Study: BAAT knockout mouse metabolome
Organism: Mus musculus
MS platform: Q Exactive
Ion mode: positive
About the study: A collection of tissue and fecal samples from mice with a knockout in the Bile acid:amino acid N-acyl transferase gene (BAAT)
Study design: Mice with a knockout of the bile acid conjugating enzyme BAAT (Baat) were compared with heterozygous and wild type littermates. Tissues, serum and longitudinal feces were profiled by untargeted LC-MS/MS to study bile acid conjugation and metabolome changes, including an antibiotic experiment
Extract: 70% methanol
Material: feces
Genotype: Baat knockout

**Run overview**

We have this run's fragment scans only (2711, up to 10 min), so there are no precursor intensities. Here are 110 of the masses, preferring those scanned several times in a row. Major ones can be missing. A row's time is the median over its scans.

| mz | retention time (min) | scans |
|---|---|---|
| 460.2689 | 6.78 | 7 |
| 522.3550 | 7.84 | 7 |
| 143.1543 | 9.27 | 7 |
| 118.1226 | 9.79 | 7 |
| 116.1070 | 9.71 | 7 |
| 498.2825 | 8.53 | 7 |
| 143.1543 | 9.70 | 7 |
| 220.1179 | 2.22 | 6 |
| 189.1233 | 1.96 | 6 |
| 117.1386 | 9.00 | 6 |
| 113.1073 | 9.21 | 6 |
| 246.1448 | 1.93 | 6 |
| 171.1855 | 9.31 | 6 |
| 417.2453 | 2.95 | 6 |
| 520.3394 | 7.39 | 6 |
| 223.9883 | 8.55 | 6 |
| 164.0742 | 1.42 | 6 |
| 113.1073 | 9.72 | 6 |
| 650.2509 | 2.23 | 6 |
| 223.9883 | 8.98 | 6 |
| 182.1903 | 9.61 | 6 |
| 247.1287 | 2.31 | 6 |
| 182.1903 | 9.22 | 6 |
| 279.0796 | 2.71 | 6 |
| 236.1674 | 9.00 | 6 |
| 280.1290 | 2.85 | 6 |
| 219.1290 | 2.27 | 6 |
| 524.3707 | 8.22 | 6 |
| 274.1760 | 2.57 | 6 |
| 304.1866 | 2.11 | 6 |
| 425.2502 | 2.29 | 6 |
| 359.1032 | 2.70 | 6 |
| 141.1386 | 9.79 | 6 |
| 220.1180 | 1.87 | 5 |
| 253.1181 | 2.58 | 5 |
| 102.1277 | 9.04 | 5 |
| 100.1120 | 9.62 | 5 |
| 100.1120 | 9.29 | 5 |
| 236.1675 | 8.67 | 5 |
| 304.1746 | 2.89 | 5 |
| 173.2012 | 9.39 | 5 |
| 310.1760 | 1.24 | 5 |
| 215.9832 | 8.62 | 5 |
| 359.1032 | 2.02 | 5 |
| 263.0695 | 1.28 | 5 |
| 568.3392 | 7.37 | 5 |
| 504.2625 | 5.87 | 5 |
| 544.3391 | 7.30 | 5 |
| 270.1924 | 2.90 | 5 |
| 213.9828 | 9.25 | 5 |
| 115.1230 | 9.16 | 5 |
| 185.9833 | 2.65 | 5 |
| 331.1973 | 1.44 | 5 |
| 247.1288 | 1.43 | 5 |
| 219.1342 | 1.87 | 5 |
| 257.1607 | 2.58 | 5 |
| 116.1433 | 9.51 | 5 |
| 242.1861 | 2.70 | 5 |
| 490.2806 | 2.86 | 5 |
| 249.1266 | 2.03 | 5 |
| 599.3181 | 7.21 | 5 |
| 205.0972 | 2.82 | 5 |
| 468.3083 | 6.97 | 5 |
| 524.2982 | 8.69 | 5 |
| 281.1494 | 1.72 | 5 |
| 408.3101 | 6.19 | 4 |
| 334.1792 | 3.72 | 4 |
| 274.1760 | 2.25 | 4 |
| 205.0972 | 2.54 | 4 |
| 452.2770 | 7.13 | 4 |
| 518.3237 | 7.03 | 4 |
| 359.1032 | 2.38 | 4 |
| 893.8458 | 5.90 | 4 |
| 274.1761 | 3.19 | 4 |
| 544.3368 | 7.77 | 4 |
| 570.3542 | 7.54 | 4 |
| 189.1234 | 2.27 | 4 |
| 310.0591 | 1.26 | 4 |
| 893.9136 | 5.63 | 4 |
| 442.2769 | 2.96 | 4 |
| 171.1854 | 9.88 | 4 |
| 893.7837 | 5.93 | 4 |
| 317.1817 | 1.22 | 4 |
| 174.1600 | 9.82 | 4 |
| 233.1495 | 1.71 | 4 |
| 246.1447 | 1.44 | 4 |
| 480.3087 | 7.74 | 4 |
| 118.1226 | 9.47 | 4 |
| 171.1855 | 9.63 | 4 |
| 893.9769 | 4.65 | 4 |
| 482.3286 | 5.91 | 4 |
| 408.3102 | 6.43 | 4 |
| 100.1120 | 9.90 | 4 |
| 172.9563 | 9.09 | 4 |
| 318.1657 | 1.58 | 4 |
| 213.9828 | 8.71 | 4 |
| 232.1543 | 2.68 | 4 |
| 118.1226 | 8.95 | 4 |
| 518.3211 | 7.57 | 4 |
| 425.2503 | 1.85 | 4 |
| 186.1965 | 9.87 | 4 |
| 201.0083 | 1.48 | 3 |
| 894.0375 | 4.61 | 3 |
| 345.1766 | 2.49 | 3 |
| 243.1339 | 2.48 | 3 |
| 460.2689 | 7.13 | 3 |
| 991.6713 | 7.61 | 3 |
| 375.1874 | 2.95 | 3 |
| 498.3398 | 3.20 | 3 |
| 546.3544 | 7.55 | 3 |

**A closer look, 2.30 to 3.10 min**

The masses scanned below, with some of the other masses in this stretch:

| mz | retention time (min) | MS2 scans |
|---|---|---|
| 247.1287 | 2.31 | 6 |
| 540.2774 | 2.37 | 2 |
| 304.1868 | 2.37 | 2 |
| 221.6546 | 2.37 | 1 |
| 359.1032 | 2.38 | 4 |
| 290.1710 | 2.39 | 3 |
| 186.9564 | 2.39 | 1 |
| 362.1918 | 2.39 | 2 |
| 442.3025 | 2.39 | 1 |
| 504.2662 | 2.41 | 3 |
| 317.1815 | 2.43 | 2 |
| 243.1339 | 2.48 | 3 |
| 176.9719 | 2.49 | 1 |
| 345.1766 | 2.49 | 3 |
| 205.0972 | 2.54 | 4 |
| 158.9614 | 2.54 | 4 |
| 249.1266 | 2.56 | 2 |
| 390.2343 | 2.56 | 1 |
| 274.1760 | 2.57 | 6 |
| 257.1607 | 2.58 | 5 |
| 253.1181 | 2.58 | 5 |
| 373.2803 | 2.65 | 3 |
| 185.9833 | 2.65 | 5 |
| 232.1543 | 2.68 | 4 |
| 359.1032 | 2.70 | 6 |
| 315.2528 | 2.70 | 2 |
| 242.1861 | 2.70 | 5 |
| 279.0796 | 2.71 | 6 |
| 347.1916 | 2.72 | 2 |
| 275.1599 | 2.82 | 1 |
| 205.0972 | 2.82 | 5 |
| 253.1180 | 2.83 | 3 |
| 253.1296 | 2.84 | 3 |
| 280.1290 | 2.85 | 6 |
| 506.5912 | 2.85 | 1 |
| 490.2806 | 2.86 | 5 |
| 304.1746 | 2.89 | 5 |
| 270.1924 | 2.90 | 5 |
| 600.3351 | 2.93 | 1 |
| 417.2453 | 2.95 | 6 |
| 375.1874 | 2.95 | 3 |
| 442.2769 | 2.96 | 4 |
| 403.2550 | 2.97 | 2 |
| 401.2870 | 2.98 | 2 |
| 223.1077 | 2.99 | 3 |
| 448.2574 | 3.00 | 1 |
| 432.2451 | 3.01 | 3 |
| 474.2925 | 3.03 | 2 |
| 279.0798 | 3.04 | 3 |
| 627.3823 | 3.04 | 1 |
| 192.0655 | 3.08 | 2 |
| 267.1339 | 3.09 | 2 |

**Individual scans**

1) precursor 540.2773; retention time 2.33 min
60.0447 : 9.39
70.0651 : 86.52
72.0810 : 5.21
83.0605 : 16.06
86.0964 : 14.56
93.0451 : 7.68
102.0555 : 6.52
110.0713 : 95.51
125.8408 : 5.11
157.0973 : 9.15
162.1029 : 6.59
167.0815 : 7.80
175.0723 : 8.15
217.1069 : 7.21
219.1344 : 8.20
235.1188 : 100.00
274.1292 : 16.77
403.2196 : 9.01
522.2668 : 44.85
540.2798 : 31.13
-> C23H38N7O8+; most likely C23H37N7O8 as [M+H]+. No structure assigned.
Assigned peaks: 540.2798 C23H38N7O8+ precursor; 522.2668 C23H36N7O7+ (H2O lost); 235.1188 C11H15N4O2+; 217.1069 C10H17O5+; 175.0723 C7H7N6+; 167.0815 C8H11N2O2+; 162.1029 C9H12N3+; 157.0973 C7H13N2O2+; 110.0713 C5H8N3+; 102.0555 C4H8NO2+; 93.0451 C5H5N2+; 86.0964 C5H12N+; 83.0605 C4H7N2+; 72.0810 C4H10N+; 70.0651 C4H8N+; 60.0447 C2H6NO+

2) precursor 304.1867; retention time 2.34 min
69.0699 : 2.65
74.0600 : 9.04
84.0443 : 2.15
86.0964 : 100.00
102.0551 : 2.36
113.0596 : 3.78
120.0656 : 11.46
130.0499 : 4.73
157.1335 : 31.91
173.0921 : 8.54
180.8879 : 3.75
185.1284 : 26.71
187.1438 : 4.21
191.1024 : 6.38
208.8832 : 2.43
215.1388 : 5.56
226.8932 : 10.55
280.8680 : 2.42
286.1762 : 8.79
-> C13H26N3O5+; most likely C13H25N3O5 as [M+H]+. No structure assigned.
Possible structures for C13H25N3O5 [M+H]+ (probability): Ile-Ala-Thr, CCC(C)C(N)C(=O)NC(C)C(=O)NC(C(=O)O)C(C)O: 0.23; Ile-Thr-Ala, CCC(C)C(N)C(=O)NC(C(=O)NC(C)C(=O)O)C(C)O: 0.04; something else: 0.73
Assigned peaks: 286.1762 C13H24N3O4+ (H2O lost); 215.1388 C10H19N2O3+ (C3H7NO2 lost); 191.1024 C7H15N2O4+ (C6H11NO lost); 187.1438 C9H19N2O2+ (C4H7NO3 lost); 185.1284 C9H17N2O2+ (C4H9NO3 lost); 173.0921 C7H13N2O3+ (C6H13NO2 lost); 157.1335 C8H17N2O+ (C5H9NO4 lost); 130.0499 C5H8NO3+ (C8H18N2O2 lost); 120.0656 C4H10NO3+ (C9H16N2O2 lost); 86.0964 C5H12N+; 74.0600 C3H8NO+

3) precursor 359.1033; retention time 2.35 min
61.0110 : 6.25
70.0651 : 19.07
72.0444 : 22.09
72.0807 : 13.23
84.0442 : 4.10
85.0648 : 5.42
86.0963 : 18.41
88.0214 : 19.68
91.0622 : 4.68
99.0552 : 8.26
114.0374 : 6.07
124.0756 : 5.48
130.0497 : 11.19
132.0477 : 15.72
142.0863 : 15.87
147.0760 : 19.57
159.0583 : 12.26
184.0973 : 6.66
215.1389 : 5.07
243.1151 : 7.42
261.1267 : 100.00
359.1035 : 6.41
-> Likely Phosphopantetheine, CC(C)(COP(=O)(O)O)C(O)C(=O)NCCC(=O)NCCS (C11H23N2O7PS, [M+H]+).
Possible structures for C11H23N2O7PS [M+H]+ (probability): Phosphopantetheine, CC(C)(COP(=O)(O)O)C(O)C(=O)NCCC(=O)NCCS: 0.78; something else: 0.22
Assigned peaks: 359.1035 C11H24N2O7PS+ precursor; 261.1267 C11H21N2O3S+ (piece *CC(C)(C)C(O)C(=O)NCCC(=O)NCCS); 215.1389 C10H19N2O3+ (CH5O4PS lost); 184.0973 C9H14NO3+; 159.0583 C6H11N2OS+; 147.0760 C5H11N2O3+; 142.0863 C7H12NO2+; 132.0477 C5H10NOS+ (piece *CCC(=O)NCCS); 130.0497 C5H8NO3+; 124.0756 C7H10NO+; 114.0374 C5H8NS+; 99.0552 C4H7N2O+; 88.0214 C3H6NS+; 86.0963 C5H12N+; 85.0648 C5H9O+; 84.0442 C4H6NO+; 72.0807 C4H10N+; 72.0444 C3H6NO+; 70.0651 C4H8N+; 61.0110 C2H5S+

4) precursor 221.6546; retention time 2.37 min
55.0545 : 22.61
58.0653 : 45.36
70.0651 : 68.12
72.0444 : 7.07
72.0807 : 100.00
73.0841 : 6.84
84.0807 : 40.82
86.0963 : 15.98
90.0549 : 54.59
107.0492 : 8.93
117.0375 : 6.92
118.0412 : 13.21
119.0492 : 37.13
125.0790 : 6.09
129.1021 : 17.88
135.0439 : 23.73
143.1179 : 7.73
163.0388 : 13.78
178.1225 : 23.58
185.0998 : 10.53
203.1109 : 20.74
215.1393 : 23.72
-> Formula: undetermined. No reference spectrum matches.

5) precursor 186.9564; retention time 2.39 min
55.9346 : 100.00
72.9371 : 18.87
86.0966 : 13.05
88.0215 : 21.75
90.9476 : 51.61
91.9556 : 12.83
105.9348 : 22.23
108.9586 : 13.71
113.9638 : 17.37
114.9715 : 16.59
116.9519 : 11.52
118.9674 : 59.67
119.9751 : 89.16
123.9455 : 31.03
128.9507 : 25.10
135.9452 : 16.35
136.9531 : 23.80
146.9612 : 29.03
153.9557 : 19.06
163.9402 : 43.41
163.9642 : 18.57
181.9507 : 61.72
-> Likely inorganic or metal-containing ion.

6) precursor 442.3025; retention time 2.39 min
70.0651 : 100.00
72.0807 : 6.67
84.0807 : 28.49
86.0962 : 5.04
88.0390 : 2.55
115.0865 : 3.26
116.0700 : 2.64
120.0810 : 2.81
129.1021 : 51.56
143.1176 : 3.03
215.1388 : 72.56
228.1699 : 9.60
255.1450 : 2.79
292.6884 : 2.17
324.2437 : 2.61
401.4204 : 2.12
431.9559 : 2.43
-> C21H40N5O5+; most likely C21H39N5O5 as [M+H]+. No structure assigned.
Possible structures for C21H39N5O5 [M+H]+ (probability): CC(C)C(NC(=O)C1CCCN1C(=O)C(NC(=O)C(N)CCCCN)C(C)C)C(=O)O (in silico): 0.19; something else: 0.81
Assigned peaks: 228.1699 C11H22N3O2+; 215.1388 C10H19N2O3+; 129.1021 C6H13N2O+; 86.0962 C5H12N+; 84.0807 C5H10N+; 72.0807 C4H10N+; 70.0651 C4H8N+

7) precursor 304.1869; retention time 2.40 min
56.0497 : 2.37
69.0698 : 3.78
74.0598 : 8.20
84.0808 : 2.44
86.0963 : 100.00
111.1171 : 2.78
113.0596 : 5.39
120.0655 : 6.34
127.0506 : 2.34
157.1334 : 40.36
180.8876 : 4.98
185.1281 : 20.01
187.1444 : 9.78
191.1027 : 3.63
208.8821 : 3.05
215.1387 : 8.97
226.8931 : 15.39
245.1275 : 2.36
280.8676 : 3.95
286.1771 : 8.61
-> C13H26N3O5+; most likely C13H25N3O5 as [M+H]+. No structure assigned. Class: Polypeptides.
Possible structures for C13H25N3O5 [M+H]+ (probability): Ile-Ala-Thr, CCC(C)C(N)C(=O)NC(C)C(=O)NC(C(=O)O)C(C)O: 0.23; Ile-Thr-Ala, CCC(C)C(N)C(=O)NC(C(=O)NC(C)C(=O)O)C(C)O: 0.04; something else: 0.73
Assigned peaks: 215.1387 C10H19N2O3+ (C3H7NO2 lost); 187.1444 C9H19N2O2+ (C4H7NO3 lost); 185.1281 C9H17N2O2+ (C4H9NO3 lost); 157.1334 C8H17N2O+ (C5H9NO4 lost); 120.0655 C4H10NO3+ (C9H16N2O2 lost); 113.0596 C6H9O2+ (C7H17N3O3 lost); 86.0963 C5H12N+; 74.0598 C3H8NO+

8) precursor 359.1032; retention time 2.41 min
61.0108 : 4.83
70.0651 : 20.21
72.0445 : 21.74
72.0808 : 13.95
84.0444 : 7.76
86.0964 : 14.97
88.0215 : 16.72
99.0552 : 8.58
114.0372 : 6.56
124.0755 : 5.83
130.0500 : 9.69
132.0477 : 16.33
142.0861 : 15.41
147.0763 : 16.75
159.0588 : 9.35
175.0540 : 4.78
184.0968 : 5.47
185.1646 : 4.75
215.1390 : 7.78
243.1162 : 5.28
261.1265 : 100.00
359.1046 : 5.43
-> Likely Phosphopantetheine, CC(C)(COP(=O)(O)O)C(O)C(=O)NCCC(=O)NCCS (C11H23N2O7PS, [M+H]+).
Possible structures for C11H23N2O7PS [M+H]+ (probability): Phosphopantetheine, CC(C)(COP(=O)(O)O)C(O)C(=O)NCCC(=O)NCCS: 0.78; something else: 0.22
Assigned peaks: 359.1046 C11H24N2O7PS+ precursor; 261.1265 C11H21N2O3S+ (piece *CC(C)(C)C(O)C(=O)NCCC(=O)NCCS); 215.1390 C10H19N2O3+ (CH5O4PS lost); 185.1646 C10H21N2O+ (CH3O6PS lost); 184.0968 C9H14NO3+; 175.0540 C6H11N2O2S+ (piece *C(=O)NCCC(=O)NCCS); 159.0588 C6H11N2OS+; 147.0763 C5H11N2O3+; 142.0861 C7H12NO2+; 132.0477 C5H10NOS+ (piece *CCC(=O)NCCS); 130.0500 C5H8NO3+; 124.0755 C7H10NO+; 114.0372 C5H8NS+; 99.0552 C4H7N2O+; 88.0215 C3H6NS+; 86.0964 C5H12N+; 84.0444 C4H6NO+; 72.0808 C4H10N+; 72.0445 C3H6NO+; 70.0651 C4H8N+; 61.0108 C2H5S+

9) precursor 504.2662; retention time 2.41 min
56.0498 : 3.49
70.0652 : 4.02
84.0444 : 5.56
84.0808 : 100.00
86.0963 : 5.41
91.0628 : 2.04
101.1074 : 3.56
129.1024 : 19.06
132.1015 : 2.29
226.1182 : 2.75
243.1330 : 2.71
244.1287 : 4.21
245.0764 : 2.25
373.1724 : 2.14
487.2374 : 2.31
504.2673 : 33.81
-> Ion formula C21H38N5O9+; adduct and structure open.
Assigned peaks: 504.2673 C21H38N5O9+ precursor; 244.1287 C10H18N3O4+; 129.1024 C6H13N2O+; 86.0963 C5H12N+; 84.0808 C5H10N+; 84.0444 C4H6NO+; 70.0652 C4H8N+

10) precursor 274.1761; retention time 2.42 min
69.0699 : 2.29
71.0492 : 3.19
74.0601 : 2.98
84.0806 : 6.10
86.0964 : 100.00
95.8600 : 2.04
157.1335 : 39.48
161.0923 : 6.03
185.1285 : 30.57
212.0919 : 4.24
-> C12H24N3O4+; most likely C12H23N3O4 as [M+H]+. No structure assigned.
Possible structures for C12H23N3O4 [M+H]+ (probability): Ile-Ala-Ala, CCC(C)C(N)C(=O)NC(C)C(=O)NC(C)C(=O)O: 0.13; Leu-Ala-Ala, CC(C)CC(N)C(=O)NC(C)C(=O)NC(C)C(=O)O: 0.07; Ala-Ile-Ala, CCC(C)C(NC(=O)C(C)N)C(=O)NC(C)C(=O)O: 0.05; Ala-Leu-Ala, CC(C)CC(NC(=O)C(C)N)C(=O)NC(C)C(=O)O: 0.03; something else: 0.72
Assigned peaks: 185.1285 C9H17N2O2+ (C3H7NO2 lost); 161.0923 C6H13N2O3+ (C6H11NO lost); 157.1335 C8H17N2O+ (C4H7NO3 lost); 86.0964 C5H12N+ (C7H12N2O4 lost); 84.0806 C5H10N+ (C7H14N2O4 lost)

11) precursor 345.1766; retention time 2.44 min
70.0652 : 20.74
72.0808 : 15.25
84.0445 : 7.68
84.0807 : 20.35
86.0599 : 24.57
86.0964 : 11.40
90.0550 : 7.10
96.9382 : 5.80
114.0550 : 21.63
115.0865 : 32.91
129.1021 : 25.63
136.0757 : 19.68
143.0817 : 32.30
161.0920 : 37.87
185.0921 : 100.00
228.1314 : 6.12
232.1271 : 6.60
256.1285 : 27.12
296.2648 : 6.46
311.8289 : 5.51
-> Tentatively CC(=O)NC(C)C(=O)NC(C)C(=O)NC(C)C(=O)NC(C)C(=O)O or a related isomer (C14H24N4O6, [M+H]+).
Assigned peaks: 256.1285 C11H18N3O4+ (C3H7NO2 lost); 185.0921 C8H13N2O3+ (C6H12N2O3 lost); 161.0920 C6H13N2O3+ (C8H12N2O3 lost); 143.0817 C6H11N2O2+; 136.0757 C8H10NO+; 129.1021 C6H13N2O+; 115.0865 C5H11N2O+; 114.0550 C5H8NO2+; 90.0550 C3H8NO2+; 86.0964 C5H12N+; 86.0599 C4H8NO+; 84.0807 C5H10N+; 84.0445 C4H6NO+; 72.0808 C4H10N+; 70.0652 C4H8N+

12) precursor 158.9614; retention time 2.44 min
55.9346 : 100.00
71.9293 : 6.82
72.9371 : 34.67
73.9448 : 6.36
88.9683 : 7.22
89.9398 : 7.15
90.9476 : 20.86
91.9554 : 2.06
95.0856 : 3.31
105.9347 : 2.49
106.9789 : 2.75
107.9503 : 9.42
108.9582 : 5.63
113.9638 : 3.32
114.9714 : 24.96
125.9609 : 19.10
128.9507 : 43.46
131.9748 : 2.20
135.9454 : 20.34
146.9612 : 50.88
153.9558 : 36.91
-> Likely salt cluster ion.

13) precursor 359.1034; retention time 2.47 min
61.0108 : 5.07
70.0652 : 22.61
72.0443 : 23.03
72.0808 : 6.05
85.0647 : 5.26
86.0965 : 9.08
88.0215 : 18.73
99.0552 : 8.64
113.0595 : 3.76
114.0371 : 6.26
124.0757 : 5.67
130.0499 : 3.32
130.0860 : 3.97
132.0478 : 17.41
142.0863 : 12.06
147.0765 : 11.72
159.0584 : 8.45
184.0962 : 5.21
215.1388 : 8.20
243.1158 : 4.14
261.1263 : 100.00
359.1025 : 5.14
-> Likely Phosphopantetheine, CC(C)(COP(=O)(O)O)C(O)C(=O)NCCC(=O)NCCS (C11H23N2O7PS, [M+H]+).
Possible structures for C11H23N2O7PS [M+H]+ (probability): Phosphopantetheine, CC(C)(COP(=O)(O)O)C(O)C(=O)NCCC(=O)NCCS: 0.79; something else: 0.21
Assigned peaks: 359.1025 C11H24N2O7PS+ precursor; 261.1263 C11H21N2O3S+ (piece *CC(C)(C)C(O)C(=O)NCCC(=O)NCCS); 215.1388 C10H19N2O3+ (CH5O4PS lost); 184.0962 C9H14NO3+; 159.0584 C6H11N2OS+; 147.0765 C5H11N2O3+; 142.0863 C7H12NO2+; 132.0478 C5H10NOS+ (piece *CCC(=O)NCCS); 124.0757 C7H10NO+; 114.0371 C5H8NS+; 99.0552 C4H7N2O+; 88.0215 C3H6NS+; 86.0965 C5H12N+; 85.0647 C5H9O+; 72.0808 C4H10N+; 72.0443 C3H6NO+; 70.0652 C4H8N+; 61.0108 C2H5S+

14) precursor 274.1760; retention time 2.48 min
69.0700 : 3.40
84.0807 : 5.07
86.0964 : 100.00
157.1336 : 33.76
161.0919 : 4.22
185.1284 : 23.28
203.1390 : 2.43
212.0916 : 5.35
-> C12H24N3O4+; most likely C12H23N3O4 as [M+H]+. No structure assigned.
Possible structures for C12H23N3O4 [M+H]+ (probability): Ile-Ala-Ala, CCC(C)C(N)C(=O)NC(C)C(=O)NC(C)C(=O)O: 0.13; Leu-Ala-Ala, CC(C)CC(N)C(=O)NC(C)C(=O)NC(C)C(=O)O: 0.07; Ala-Ile-Ala, CCC(C)C(NC(=O)C(C)N)C(=O)NC(C)C(=O)O: 0.05; Ala-Leu-Ala, CC(C)CC(NC(=O)C(C)N)C(=O)NC(C)C(=O)O: 0.03; something else: 0.72
Assigned peaks: 185.1284 C9H17N2O2+ (C3H7NO2 lost); 161.0919 C6H13N2O3+ (C6H11NO lost); 157.1336 C8H17N2O+ (C4H7NO3 lost); 86.0964 C5H12N+ (C7H12N2O4 lost); 84.0807 C5H10N+ (C7H14N2O4 lost)

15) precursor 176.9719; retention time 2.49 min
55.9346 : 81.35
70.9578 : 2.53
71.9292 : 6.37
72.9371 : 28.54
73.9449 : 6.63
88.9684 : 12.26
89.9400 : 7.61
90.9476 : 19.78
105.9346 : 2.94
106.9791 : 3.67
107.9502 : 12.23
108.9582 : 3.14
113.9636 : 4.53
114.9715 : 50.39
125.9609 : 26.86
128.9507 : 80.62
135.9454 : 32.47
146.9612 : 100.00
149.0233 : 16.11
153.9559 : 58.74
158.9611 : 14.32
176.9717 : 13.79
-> Likely inorganic or metal-containing ion.

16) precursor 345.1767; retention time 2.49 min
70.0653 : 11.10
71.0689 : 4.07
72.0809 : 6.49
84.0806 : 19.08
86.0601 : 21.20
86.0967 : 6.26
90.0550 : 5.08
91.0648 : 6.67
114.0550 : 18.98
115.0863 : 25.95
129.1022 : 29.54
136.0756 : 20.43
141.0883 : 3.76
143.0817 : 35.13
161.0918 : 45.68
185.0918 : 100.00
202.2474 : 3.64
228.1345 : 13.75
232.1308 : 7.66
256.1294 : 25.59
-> Tentatively CC(=O)NC(C)C(=O)NC(C)C(=O)NC(C)C(=O)NC(C)C(=O)O or a related isomer (C14H24N4O6, [M+H]+).
Assigned peaks: 256.1294 C11H18N3O4+ (C3H7NO2 lost); 228.1345 C10H18N3O3+ (C4H7NO3 lost); 185.0918 C8H13N2O3+ (C6H12N2O3 lost); 161.0918 C6H13N2O3+ (C8H12N2O3 lost); 143.0817 C6H11N2O2+; 136.0756 C8H10NO+; 129.1022 C6H13N2O+; 115.0863 C5H11N2O+; 114.0550 C5H8NO2+; 90.0550 C3H8NO2+; 86.0967 C5H12N+; 86.0601 C4H8NO+; 84.0806 C5H10N+; 72.0809 C4H10N+; 70.0653 C4H8N+

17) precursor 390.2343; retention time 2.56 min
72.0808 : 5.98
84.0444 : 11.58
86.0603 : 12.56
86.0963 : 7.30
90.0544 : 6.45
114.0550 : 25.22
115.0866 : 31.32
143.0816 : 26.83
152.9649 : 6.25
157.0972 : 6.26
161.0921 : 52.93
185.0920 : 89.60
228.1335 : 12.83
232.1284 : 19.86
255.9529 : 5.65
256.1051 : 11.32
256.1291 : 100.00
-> C16H32N5O6+; most likely C16H28N4O6 as [M+NH4]+. No structure assigned. Class: Carboxylic acids and derivatives.
Possible structures for C16H28N4O6 [M+NH4]+ (probability): CC(=O)NC(C)C(=O)NC(C)C(=O)NC(C)C(=O)NC(C(=O)O)C(C)C (in silico): 0.13; something else: 0.87
Assigned peaks: 256.1291 C11H18N3O4+ (C5H14N2O2 lost); 256.1051 C11H16N2O5+•; 232.1284 C9H18N3O4+ (C7H14N2O2 lost); 228.1335 C10H18N3O3+ (C6H14N2O3 lost); 185.0920 C8H13N2O3+; 161.0921 C6H13N2O3+; 157.0972 C7H13N2O2+; 143.0816 C6H11N2O2+; 115.0866 C5H11N2O+; 114.0550 C5H8NO2+; 90.0544 C3H8NO2+; 86.0963 C5H12N+; 86.0603 C4H8NO+; 84.0444 C4H6NO+; 72.0808 C4H10N+

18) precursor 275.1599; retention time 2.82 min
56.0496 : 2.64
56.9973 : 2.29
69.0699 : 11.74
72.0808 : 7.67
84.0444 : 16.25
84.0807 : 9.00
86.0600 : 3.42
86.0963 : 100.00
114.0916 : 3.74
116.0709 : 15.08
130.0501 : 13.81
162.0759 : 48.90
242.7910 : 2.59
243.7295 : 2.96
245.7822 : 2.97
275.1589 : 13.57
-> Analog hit: Leu-Glu | CC(C)CC(N)C(=O)NC(CCC(=O)O)C(=O)O | [M+H]+ | delta +14.0157 | +CH2. Likely C12H22N2O5, observed as [M+H]+. Reads as one more CH2 (methylated form or homolog). The link is tentative.
Assigned peaks: 275.1589 C12H23N2O5+ precursor; 162.0759 C6H12NO4+ (C6H11NO lost); 130.0501 C5H8NO3+ (C7H15NO2 lost); 116.0709 C5H10NO2+ (C7H13NO3 lost); 114.0916 C6H12NO+ (C6H11NO4 lost); 86.0963 C5H12N+ (C7H11NO5 lost); 84.0807 C5H10N+ (C7H13NO5 lost); 84.0444 C4H6NO+ (C8H17NO4 lost); 72.0808 C4H10N+; 69.0699 C5H9+

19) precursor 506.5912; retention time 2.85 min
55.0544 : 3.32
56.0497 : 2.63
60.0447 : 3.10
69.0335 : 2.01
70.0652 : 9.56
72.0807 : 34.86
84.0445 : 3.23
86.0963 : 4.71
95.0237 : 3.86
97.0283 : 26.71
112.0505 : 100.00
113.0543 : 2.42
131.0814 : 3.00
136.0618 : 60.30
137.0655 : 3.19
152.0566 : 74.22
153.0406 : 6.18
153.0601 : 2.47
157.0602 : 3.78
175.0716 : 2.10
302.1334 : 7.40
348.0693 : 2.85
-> Small ions: 136.0618 C5H6N5+, 112.0505 C4H6N3O+, 97.0283 C5H5O2+, 72.0807 C4H10N+, 70.0652 C4H8N+. Often a marker: 136.0618 (protonated adenine); isomers are possible. Formula: undetermined. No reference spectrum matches.

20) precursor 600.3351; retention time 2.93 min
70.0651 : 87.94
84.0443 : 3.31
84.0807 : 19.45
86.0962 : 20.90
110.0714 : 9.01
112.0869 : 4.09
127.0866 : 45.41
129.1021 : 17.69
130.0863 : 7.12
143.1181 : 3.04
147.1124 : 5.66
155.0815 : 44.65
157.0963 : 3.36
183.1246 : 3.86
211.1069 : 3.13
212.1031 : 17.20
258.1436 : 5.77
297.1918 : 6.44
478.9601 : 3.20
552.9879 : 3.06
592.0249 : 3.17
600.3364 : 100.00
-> C26H46N7O9+; most likely C26H45N7O9 as [M+H]+. No structure assigned. Class: Polypeptides.
Assigned peaks: 600.3364 C26H46N7O9+ precursor; 297.1918 C14H25N4O3+; 212.1031 C9H14N3O3+; 183.1246 C8H15N4O+; 155.0815 C7H11N2O2+; 147.1124 C6H15N2O2+; 130.0863 C6H12NO2+; 129.1021 C6H13N2O+; 127.0866 C6H11N2O+; 112.0869 C5H10N3+; 110.0714 C5H8N3+; 86.0962 C5H12N+; 84.0807 C5H10N+; 70.0651 C4H8N+

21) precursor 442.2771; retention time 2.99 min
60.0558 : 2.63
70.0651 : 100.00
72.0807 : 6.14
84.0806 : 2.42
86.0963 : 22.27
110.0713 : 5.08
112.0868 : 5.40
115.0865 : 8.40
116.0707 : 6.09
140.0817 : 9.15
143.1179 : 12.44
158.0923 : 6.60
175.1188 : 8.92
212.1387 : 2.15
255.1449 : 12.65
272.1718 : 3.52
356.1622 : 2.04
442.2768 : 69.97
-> C19H36N7O5+; most likely C19H35N7O5 as [M+H]+. No structure assigned.
Assigned peaks: 442.2768 C19H36N7O5+ precursor; 255.1449 C11H19N4O3+ (C8H17N3O2 lost); 175.1188 C6H15N4O2+; 158.0923 C6H12N3O2+; 143.1179 C7H15N2O+; 140.0817 C6H10N3O+; 116.0707 C5H10NO2+; 115.0865 C5H11N2O+; 112.0868 C5H10N3+; 110.0713 C5H8N3+; 86.0963 C5H12N+; 72.0807 C4H10N+; 70.0651 C4H8N+

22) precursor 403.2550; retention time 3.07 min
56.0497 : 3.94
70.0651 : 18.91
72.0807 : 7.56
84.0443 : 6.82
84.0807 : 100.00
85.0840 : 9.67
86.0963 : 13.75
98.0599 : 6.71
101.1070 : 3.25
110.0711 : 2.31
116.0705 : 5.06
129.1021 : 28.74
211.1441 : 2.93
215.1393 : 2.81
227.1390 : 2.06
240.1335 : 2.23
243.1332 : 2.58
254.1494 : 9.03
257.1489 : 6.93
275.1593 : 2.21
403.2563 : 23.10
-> C18H35N4O6+; most likely C18H34N4O6 as [M+H]+. No structure assigned. A better scan would help confirm this.
Assigned peaks: 403.2563 C18H35N4O6+ precursor; 257.1489 C12H21N2O4+ (C6H14N2O2 lost); 254.1494 C12H20N3O3+ (C6H15NO3 lost); 129.1021 C6H13N2O+; 116.0705 C5H10NO2+; 98.0599 C5H8NO+; 86.0963 C5H12N+; 84.0807 C5H10N+; 84.0443 C4H6NO+; 72.0807 C4H10N+; 70.0651 C4H8N+

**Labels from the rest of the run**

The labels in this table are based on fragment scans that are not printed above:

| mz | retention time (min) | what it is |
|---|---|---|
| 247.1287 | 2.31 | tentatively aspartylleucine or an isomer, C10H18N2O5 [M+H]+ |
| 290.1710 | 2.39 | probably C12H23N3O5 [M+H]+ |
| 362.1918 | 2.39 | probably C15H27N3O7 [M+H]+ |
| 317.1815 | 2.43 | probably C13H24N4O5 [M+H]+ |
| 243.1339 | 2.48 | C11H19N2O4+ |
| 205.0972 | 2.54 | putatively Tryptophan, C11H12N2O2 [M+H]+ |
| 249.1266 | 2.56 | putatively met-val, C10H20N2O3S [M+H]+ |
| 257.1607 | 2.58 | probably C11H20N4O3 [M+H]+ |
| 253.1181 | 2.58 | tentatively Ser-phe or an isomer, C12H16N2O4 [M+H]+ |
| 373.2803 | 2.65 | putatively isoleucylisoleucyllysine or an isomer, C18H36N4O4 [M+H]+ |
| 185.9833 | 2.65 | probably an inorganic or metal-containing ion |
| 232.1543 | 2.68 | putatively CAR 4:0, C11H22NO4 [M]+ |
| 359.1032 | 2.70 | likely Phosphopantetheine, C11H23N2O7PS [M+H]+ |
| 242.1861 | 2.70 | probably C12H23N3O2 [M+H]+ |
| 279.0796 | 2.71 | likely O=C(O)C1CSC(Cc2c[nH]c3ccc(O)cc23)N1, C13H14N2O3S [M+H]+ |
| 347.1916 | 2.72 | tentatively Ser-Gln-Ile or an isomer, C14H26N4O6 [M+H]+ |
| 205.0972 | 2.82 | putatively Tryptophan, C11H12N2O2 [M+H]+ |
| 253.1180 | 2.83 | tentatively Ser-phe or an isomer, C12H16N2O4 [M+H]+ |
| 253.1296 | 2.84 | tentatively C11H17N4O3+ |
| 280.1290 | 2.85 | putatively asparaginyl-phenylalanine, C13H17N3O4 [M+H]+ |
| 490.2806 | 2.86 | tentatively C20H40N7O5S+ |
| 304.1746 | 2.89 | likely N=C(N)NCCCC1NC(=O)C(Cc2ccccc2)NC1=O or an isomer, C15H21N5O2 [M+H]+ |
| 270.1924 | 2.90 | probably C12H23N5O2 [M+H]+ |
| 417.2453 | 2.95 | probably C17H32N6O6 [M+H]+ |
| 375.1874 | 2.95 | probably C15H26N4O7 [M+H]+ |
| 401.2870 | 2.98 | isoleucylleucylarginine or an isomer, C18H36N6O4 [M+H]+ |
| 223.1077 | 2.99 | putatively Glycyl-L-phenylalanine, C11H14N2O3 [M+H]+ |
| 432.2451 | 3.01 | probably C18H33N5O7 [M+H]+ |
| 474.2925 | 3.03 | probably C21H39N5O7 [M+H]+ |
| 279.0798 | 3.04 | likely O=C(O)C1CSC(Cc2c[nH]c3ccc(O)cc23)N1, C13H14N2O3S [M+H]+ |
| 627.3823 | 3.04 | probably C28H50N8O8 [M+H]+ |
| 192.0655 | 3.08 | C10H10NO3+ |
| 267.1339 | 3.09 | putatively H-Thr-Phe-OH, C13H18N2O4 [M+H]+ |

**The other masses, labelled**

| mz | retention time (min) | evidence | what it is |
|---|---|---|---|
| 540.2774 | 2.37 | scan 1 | probably C23H37N7O8 [M+H]+ |
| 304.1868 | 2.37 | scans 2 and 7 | probably C13H25N3O5 [M+H]+ |
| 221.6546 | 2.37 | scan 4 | unlabelled |
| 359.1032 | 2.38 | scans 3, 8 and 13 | likely Phosphopantetheine, C11H23N2O7PS [M+H]+ |
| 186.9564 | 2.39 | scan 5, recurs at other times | probably an inorganic or metal-containing ion (perhaps background, or a peak's tail) |
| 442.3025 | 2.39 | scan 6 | probably C21H39N5O5 [M+H]+ |
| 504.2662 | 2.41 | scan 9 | C21H38N5O9+ |
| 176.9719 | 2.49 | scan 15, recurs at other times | probably an inorganic or metal-containing ion (perhaps background, or a peak's tail) |
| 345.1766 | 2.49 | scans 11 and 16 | tentatively CC(=O)NC(C)C(=O)NC(C)C(=O)NC(C)C(=O)NC(C)C(=O)O or an isomer, C14H24N4O6 [M+H]+ |
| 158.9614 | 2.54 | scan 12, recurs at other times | probably a salt cluster ion (perhaps background, or a peak's tail) |
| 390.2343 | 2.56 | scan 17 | probably C16H28N4O6 [M+NH4]+ |
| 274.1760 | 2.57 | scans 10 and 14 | probably C12H23N3O4 [M+H]+ |
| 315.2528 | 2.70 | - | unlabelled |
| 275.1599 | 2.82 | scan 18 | probably C12H22N2O5 [M+H]+ |
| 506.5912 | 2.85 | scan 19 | unlabelled |
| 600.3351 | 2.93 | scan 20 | probably C26H45N7O9 [M+H]+ |
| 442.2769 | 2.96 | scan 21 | probably C19H35N7O5 [M+H]+ |
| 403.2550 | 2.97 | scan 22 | probably C18H34N4O6 [M+H]+ |
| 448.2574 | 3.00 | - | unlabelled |